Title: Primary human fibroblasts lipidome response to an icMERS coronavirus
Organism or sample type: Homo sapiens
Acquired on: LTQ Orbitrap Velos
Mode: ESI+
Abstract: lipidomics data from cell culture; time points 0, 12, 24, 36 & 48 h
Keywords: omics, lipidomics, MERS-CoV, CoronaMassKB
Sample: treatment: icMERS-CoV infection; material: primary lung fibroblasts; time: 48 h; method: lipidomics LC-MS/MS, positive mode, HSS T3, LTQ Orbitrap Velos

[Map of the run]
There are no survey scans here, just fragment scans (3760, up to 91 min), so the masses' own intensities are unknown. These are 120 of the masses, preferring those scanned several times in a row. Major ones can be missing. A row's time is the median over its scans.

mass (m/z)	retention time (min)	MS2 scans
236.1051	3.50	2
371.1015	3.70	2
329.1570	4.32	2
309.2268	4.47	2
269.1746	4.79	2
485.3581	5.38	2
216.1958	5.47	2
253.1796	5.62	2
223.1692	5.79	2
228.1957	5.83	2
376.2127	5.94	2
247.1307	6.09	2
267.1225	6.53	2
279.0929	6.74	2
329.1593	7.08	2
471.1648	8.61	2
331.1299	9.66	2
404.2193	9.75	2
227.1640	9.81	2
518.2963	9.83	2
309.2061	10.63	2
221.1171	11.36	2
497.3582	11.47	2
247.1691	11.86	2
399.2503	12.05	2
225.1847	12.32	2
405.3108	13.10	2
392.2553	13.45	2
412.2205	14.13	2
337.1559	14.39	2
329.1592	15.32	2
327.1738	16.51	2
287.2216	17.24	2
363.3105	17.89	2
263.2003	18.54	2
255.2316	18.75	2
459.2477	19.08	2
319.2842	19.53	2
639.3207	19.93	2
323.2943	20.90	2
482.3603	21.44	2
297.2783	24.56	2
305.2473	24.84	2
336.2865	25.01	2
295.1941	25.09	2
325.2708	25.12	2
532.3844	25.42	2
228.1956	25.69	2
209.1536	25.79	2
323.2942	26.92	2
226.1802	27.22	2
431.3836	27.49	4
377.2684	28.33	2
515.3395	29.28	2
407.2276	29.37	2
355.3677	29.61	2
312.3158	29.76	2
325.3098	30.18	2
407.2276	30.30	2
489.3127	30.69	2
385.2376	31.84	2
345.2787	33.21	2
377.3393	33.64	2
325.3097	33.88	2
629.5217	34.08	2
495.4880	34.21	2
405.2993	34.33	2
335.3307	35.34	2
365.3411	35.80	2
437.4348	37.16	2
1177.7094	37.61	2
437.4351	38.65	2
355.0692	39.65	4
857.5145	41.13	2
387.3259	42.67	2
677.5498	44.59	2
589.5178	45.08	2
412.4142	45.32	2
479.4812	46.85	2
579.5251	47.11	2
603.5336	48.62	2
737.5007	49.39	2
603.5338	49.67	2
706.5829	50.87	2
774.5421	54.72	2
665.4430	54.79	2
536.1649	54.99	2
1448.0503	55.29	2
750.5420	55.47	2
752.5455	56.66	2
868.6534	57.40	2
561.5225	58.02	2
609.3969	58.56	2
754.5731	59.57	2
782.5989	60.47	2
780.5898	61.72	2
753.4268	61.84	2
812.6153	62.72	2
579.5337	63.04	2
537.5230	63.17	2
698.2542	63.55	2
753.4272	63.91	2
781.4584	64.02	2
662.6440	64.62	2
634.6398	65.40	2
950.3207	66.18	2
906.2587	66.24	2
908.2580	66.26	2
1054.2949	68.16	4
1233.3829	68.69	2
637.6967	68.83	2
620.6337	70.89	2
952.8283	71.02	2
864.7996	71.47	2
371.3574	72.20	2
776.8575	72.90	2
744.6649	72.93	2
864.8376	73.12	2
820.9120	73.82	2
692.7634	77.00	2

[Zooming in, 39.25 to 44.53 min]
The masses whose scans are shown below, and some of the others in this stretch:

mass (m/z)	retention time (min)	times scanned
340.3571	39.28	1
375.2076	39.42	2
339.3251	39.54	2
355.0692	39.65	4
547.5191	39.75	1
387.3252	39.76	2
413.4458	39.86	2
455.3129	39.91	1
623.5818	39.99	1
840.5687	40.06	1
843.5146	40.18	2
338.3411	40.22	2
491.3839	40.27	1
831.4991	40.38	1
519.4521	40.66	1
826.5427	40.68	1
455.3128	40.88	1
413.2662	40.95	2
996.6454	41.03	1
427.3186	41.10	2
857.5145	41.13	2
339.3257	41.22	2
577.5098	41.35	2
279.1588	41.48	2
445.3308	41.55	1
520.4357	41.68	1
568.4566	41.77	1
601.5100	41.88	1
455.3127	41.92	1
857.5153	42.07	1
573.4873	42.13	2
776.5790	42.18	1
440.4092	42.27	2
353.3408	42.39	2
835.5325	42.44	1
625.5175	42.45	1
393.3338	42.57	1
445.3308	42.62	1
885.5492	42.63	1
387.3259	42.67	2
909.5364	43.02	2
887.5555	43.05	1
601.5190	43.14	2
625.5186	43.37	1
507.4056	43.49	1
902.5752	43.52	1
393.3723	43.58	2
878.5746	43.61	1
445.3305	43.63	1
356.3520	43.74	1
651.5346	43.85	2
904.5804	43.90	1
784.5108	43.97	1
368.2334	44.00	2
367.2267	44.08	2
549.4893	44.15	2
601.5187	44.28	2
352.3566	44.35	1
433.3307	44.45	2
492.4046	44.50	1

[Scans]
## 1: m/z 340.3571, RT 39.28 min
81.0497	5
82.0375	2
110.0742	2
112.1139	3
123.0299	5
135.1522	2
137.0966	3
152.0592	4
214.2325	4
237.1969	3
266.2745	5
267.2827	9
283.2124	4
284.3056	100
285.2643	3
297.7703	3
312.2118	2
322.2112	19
Tentative composition C22H46NO+.

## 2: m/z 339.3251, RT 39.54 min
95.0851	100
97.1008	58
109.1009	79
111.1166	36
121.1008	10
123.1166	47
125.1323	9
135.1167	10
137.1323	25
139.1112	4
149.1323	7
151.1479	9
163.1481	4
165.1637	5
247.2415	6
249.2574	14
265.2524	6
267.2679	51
C22H43O2+; most likely C22H42O2 as [M+H]+. No structure assigned.
Fragment ions:
  m/z 95.0851 C7H11+
  m/z 97.1008 C7H13+
  m/z 109.1009 C8H13+
  m/z 111.1166 C8H15+
  m/z 121.1008 C9H13+
  m/z 123.1166 C9H15+
  m/z 125.1323 C9H17+
  m/z 135.1167 C10H15+
  m/z 137.1323 C10H17+
  m/z 139.1112 C9H15O+
  m/z 149.1323 C11H17+
  m/z 151.1479 C11H19+ (C11H24O2 lost)
  m/z 163.1481 C12H19+
  m/z 165.1637 C12H21+ (C10H22O2 lost)
  m/z 249.2574 C18H33+ (C4H10O2 lost)
  m/z 265.2524 C18H33O+ (C4H10O lost)
  m/z 267.2679 C18H35O+ (C4H8O lost)

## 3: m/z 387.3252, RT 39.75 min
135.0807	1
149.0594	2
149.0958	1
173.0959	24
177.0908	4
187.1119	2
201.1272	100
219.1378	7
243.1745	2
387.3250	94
Tentative composition C26H43O2+.
Fragment ions:
  m/z 173.0959 C12H13O+
  m/z 201.1272 C14H17O+ (C12H26O lost)
  m/z 219.1378 C14H19O2+ (C12H24 lost)
  m/z 387.3250 precursor

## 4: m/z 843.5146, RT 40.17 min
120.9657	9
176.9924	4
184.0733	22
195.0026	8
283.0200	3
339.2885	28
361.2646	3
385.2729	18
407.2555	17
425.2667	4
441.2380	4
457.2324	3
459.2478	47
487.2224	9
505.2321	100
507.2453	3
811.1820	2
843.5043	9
C46H77NaO10P+; most likely C46H77O10P as [M+Na]+. No structure assigned. Class: Glycerophospholipids.
Fragment ions:
  m/z 176.9924 C3H7NaO5P+
  m/z 195.0026 C3H9NaO6P+
  m/z 339.2885 C21H39O3+
  m/z 385.2729 C25H37O3+
  m/z 459.2478 C21H41NaO7P+
  m/z 843.5043 precursor

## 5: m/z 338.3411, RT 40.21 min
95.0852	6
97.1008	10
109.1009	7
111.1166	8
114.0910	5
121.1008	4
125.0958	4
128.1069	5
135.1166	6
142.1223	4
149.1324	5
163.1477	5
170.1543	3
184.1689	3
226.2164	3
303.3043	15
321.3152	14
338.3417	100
[M+H]+ of C22H43NO. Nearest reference: FA 22:1 amide; the fit is partial.
Fragment ions:
  m/z 95.0852 C7H11+
  m/z 97.1008 C7H13+
  m/z 109.1009 C8H13+
  m/z 111.1166 C8H15+
  m/z 114.0910 C6H12NO+
  m/z 121.1008 C9H13+
  m/z 125.0958 C8H13O+
  m/z 128.1069 C7H14NO+
  m/z 135.1166 C10H15+
  m/z 142.1223 C8H16NO+ (C14H28 lost)
  m/z 149.1324 C11H17+
  m/z 163.1477 C12H19+
  m/z 170.1543 C10H20NO+ (C12H24 lost)
  m/z 184.1689 C11H22NO+ (C11H22 lost)
  m/z 226.2164 C14H28NO+ (C8H16 lost)
  m/z 303.3043 C22H39+ (H2O + NH3 lost)
  m/z 321.3152 C22H41O+ (NH3 lost)
  m/z 338.3417 precursor

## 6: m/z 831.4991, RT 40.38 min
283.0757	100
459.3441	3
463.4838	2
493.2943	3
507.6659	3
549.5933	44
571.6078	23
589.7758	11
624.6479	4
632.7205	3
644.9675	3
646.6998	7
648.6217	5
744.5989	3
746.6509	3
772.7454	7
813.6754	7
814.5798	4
Tentative composition C48H72NaO10+.
Fragment ions:
  m/z 283.0757 C20H11O2+

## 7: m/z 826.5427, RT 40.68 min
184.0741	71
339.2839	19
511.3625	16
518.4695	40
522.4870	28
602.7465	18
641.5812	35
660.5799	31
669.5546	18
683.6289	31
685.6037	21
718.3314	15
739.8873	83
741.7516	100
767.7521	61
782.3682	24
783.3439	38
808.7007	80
Tentative composition C41H81NO13P+. Much of the strong signal is not assigned to this ion.

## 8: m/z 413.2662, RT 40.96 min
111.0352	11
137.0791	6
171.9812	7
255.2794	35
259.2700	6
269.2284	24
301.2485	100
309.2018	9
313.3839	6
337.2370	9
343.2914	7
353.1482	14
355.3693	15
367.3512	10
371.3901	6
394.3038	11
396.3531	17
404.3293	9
Tentative composition C24H38NaO4+.

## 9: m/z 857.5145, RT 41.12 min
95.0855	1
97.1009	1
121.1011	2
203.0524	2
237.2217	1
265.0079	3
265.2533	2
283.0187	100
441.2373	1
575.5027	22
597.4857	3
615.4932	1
C43H79NaO13P+; most likely C43H79O13P as [M+Na]+. No structure assigned.
Fragment ions:
  m/z 283.0187 C6H13NaO9P+

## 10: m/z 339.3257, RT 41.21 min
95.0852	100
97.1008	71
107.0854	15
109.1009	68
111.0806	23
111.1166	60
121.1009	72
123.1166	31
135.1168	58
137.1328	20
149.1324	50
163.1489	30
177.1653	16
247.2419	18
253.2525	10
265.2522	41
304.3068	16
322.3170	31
The ion is C22H43O2+.
Fragment ions:
  m/z 95.0852 C7H11+
  m/z 97.1008 C7H13+
  m/z 107.0854 C8H11+
  m/z 109.1009 C8H13+
  m/z 111.0806 C7H11O+
  m/z 111.1166 C8H15+
  m/z 121.1009 C9H13+
  m/z 123.1166 C9H15+
  m/z 135.1168 C10H15+
  m/z 137.1328 C10H17+
  m/z 149.1324 C11H17+
  m/z 163.1489 C12H19+
  m/z 253.2525 C17H33O+ (C5H10O lost)
  m/z 265.2522 C18H33O+ (C4H10O lost)

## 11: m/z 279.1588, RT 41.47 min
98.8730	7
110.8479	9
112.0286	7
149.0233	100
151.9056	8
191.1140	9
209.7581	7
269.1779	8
C16H23O4+; most likely C16H22O4 as [M+H]+. No structure assigned.
Ranked candidates for C16H22O4 [M+H]+:
  Octyl hydrogen phthalate, CCCCCCCCOC(=O)c1ccccc1C(=O)O, p=0.23
  Diisobutyl phthalate, CC(C)COC(=O)c1ccccc1C(=O)OCC(C)C, p=0.07
  Dibutyl phthalate, CCCCOC(=O)c1ccccc1C(=O)OCCCC, p=0.06
  none of these, p=0.64
Fragment ions:
  m/z 149.0233 C8H5O3+ (C8H18O lost)

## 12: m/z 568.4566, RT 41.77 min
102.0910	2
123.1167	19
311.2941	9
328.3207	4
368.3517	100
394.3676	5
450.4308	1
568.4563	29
Tentative composition C33H62NO6+.
Fragment ions:
  m/z 123.1167 C9H15+
  m/z 311.2941 C20H39O2+
  m/z 368.3517 C23H46NO2+
  m/z 394.3676 C25H48NO2+ (C8H14O4 lost)
  m/z 568.4563 precursor

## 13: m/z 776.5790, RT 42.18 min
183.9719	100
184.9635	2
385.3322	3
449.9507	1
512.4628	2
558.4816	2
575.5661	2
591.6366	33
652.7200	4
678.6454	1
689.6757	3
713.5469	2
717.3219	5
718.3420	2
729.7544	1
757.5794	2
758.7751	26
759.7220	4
Tentative composition C42H83NO9P+.

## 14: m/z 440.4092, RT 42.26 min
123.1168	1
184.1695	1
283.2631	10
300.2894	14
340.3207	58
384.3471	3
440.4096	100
C27H54NO3+; most likely C27H53NO3 as [M+H]+. No structure assigned.
Ranked candidates for C27H53NO3 [M+H]+:
  CCCCCCCCCCCCCCCC(=O)OCCN1C(C)(C)CC(O)CC1(C)C (in silico), p=0.20
  none of these, p=0.80
Fragment ions:
  m/z 283.2631 C18H35O2+ (C9H19NO lost)
  m/z 300.2894 C18H38NO2+ (C9H16O lost)
  m/z 340.3207 C21H42NO2+ (C6H12O lost)
  m/z 384.3471 C23H46NO3+ (C4H8 lost)
  m/z 440.4096 precursor

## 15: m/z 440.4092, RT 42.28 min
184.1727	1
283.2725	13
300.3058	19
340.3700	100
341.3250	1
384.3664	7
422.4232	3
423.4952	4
The ion is C27H54NO3+. This scan alone may not settle the call.

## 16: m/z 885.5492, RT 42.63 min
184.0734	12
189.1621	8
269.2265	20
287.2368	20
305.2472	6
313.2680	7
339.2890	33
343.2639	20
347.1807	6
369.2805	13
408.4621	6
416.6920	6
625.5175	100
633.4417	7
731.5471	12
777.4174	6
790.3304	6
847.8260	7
[M+H]+ of PI 38:5, C47H81O13P.
Fragment ions:
  m/z 269.2265 C20H29+
  m/z 287.2368 C20H31O+
  m/z 305.2472 C20H33O2+
  m/z 339.2890 C21H39O3+
  m/z 343.2639 C23H35O2+
  m/z 347.1807 C27H23+
  m/z 731.5471 C44H75O8+ (C3H7O5P lost)

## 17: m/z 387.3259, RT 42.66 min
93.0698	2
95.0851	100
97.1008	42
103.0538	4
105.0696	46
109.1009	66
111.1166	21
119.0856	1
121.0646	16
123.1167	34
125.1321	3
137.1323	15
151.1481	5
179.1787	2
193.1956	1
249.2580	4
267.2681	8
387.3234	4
The ion is C26H43O2+.
Ranked candidates for C26H42O2 [M+H]+:
  2-phenylethenyl octadecanoate, CCCCCCCCCCCCCCCCCC(=O)OC=Cc1ccccc1, p=0.30
  1-Phenyl-1,3-eicosanedione, CCCCCCCCCCCCCCCCCC(=O)CC(=O)c1ccccc1, p=0.13
  (4-ethenylphenyl) octadecanoate, C=Cc1ccc(OC(=O)CCCCCCCCCCCCCCCCC)cc1, p=0.07
  none of these, p=0.50
Fragment ions:
  m/z 95.0851 C7H11+
  m/z 97.1008 C7H13+
  m/z 105.0696 C8H9+
  m/z 109.1009 C8H13+
  m/z 111.1166 C8H15+
  m/z 121.0646 C8H9O+
  m/z 123.1167 C9H15+
  m/z 137.1323 C10H17+
  m/z 151.1481 C11H19+
  m/z 249.2580 C18H33+ (C8H10O2 lost)
  m/z 267.2681 C18H35O+ (C8H8O lost)
  m/z 387.3234 precursor

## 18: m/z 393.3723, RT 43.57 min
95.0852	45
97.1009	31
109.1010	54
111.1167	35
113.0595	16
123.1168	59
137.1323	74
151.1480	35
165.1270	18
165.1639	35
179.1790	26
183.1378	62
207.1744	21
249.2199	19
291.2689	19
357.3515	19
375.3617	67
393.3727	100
Tentative composition C26H49O2+.
Fragment ions:
  m/z 95.0852 C7H11+
  m/z 97.1009 C7H13+
  m/z 109.1010 C8H13+
  m/z 111.1167 C8H15+
  m/z 113.0595 C6H9O2+
  m/z 123.1168 C9H15+
  m/z 137.1323 C10H17+
  m/z 151.1480 C11H19+
  m/z 165.1270 C11H17O+
  m/z 165.1639 C12H21+
  m/z 179.1790 C13H23+
  m/z 183.1378 C11H19O2+
  m/z 207.1744 C14H23O+ (C12H26O lost)
  m/z 249.2199 C17H29O+ (C9H20O lost)
  m/z 291.2689 C20H35O+ (C6H14O lost)
  m/z 357.3515 C26H45+ (2 H2O lost)
  m/z 375.3617 C26H47O+ (H2O lost)
  m/z 393.3727 precursor

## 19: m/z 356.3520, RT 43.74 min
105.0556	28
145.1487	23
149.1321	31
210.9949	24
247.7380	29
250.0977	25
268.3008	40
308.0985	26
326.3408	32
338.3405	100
The ion is C22H46NO2+.
Ranked candidates for C22H45NO2 [M+H]+:
  6-(hexadecylamino)hexanoic acid, CCCCCCCCCCCCCCCCNCCCCCC(=O)O, p=0.17
  none of these, p=0.83
Fragment ions:
  m/z 149.1321 C11H17+
  m/z 268.3008 C18H38N+ (C4H8O2 lost)
  m/z 326.3408 C21H44NO+ (CH2O lost)
  m/z 338.3405 C22H44NO+ (H2O lost)

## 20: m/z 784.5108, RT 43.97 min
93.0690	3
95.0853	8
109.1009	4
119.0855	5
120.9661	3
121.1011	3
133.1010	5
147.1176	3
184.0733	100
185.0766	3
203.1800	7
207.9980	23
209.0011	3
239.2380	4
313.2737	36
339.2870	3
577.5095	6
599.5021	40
[M+H]+ of PS 36:4, C42H74NO10P (rule-based lipid annotation). Only the total of carbons and double bonds is known.
Fragment ions:
  m/z 95.0853 C7H11+
  m/z 119.0855 C9H11+
  m/z 133.1010 C10H13+
  m/z 203.1800 C15H23+
  m/z 313.2737 C19H37O3+
  m/z 599.5021 C39H67O4+ (C3H8NO6P lost)

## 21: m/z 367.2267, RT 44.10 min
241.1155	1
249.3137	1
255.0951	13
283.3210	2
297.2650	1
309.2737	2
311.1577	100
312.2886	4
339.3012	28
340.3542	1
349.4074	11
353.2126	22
The ion is C24H31O3+. This scan alone may not settle the call. Much of the strong signal is not assigned to this ion.

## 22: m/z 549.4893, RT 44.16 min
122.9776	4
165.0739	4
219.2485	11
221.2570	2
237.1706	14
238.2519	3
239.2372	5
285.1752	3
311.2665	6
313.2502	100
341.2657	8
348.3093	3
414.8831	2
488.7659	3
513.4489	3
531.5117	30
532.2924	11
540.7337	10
The ion is C35H65O4+. This scan alone may not settle the call. Much of the strong signal is not assigned to this ion.

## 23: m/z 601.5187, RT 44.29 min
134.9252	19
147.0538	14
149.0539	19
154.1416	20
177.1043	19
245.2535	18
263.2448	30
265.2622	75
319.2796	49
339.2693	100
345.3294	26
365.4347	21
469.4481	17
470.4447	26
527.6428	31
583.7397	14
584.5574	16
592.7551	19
Tentative composition C39H69O4+. This scan alone may not settle the call. Much of the strong signal is not assigned to this ion.

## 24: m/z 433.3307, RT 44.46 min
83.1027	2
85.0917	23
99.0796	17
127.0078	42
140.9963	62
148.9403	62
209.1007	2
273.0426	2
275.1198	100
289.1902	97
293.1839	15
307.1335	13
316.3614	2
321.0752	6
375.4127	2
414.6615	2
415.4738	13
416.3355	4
Tentative composition C27H45O4+. This scan alone may not settle the call. Much of the strong signal is not assigned to this ion.

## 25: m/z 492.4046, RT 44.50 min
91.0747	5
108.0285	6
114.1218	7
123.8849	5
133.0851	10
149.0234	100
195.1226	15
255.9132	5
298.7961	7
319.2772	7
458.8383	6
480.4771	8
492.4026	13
Tentative composition C30H54NO4+.
Fragment ions:
  m/z 91.0747 C4H11O2+
  m/z 108.0285 C2H6NO4+
  m/z 149.0234 C8H5O3+
  m/z 492.4026 precursor

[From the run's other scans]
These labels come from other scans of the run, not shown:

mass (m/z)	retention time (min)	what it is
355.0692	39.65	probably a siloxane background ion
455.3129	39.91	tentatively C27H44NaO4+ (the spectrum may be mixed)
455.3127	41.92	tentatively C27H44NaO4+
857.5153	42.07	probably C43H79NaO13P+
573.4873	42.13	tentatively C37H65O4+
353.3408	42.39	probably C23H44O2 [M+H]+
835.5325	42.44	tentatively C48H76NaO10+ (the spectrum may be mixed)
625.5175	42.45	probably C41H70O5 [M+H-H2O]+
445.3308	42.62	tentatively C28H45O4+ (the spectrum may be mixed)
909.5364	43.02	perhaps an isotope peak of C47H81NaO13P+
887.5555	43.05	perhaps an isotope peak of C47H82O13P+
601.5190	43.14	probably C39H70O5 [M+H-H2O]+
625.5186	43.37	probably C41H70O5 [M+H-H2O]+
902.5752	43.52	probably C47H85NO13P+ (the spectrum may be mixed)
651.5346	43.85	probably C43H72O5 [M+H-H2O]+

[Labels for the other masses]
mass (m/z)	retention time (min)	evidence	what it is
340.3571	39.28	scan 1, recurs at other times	tentatively C22H46NO+ (perhaps background, or a peak's tail)
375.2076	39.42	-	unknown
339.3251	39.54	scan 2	probably C22H42O2 [M+H]+
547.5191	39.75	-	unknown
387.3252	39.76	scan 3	tentatively C26H43O2+
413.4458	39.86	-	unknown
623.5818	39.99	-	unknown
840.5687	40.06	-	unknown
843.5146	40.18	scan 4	probably C46H77O10P [M+Na]+
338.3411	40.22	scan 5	tentatively FA 22:1 amide or an isomer, C22H43NO [M+H]+, usually a lab contaminant
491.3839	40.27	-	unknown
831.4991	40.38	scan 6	tentatively C48H72NaO10+
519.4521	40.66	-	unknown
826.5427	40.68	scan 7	tentatively C41H81NO13P+ (the spectrum may be mixed)
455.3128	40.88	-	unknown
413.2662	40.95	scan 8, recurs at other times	tentatively C24H38NaO4+ (perhaps background, or a peak's tail)
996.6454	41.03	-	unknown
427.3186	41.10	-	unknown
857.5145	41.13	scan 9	probably C43H79O13P [M+Na]+
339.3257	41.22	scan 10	C22H43O2+
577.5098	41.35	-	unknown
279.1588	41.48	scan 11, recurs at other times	probably C16H22O4 [M+H]+ (perhaps background, or a peak's tail)
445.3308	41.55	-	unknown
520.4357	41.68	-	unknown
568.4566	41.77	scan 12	tentatively C33H62NO6+
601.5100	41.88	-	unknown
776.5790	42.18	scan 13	tentatively C42H83NO9P+
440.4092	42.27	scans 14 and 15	probably C27H53NO3 [M+H]+
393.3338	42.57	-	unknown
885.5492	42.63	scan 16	PI 38:5, C47H81O13P [M+H]+
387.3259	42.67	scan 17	C26H43O2+
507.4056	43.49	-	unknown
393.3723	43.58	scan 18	tentatively C26H49O2+
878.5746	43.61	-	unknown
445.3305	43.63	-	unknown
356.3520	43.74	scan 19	C22H46NO2+
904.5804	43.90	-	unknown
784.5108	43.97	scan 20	PS 36:4, C42H74NO10P [M+H]+
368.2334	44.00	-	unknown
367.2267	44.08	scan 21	probably C24H31O3+ (the spectrum may be mixed)
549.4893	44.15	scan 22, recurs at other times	probably C35H65O4+ (the spectrum may be mixed) (perhaps background, or a peak's tail)
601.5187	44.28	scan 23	tentatively C39H69O4+ (the spectrum may be mixed)
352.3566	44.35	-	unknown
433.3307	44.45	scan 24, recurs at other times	tentatively C27H45O4+ (the spectrum may be mixed) (perhaps background, or a peak's tail)
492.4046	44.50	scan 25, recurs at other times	tentatively C30H54NO4+ (perhaps background, or a peak's tail)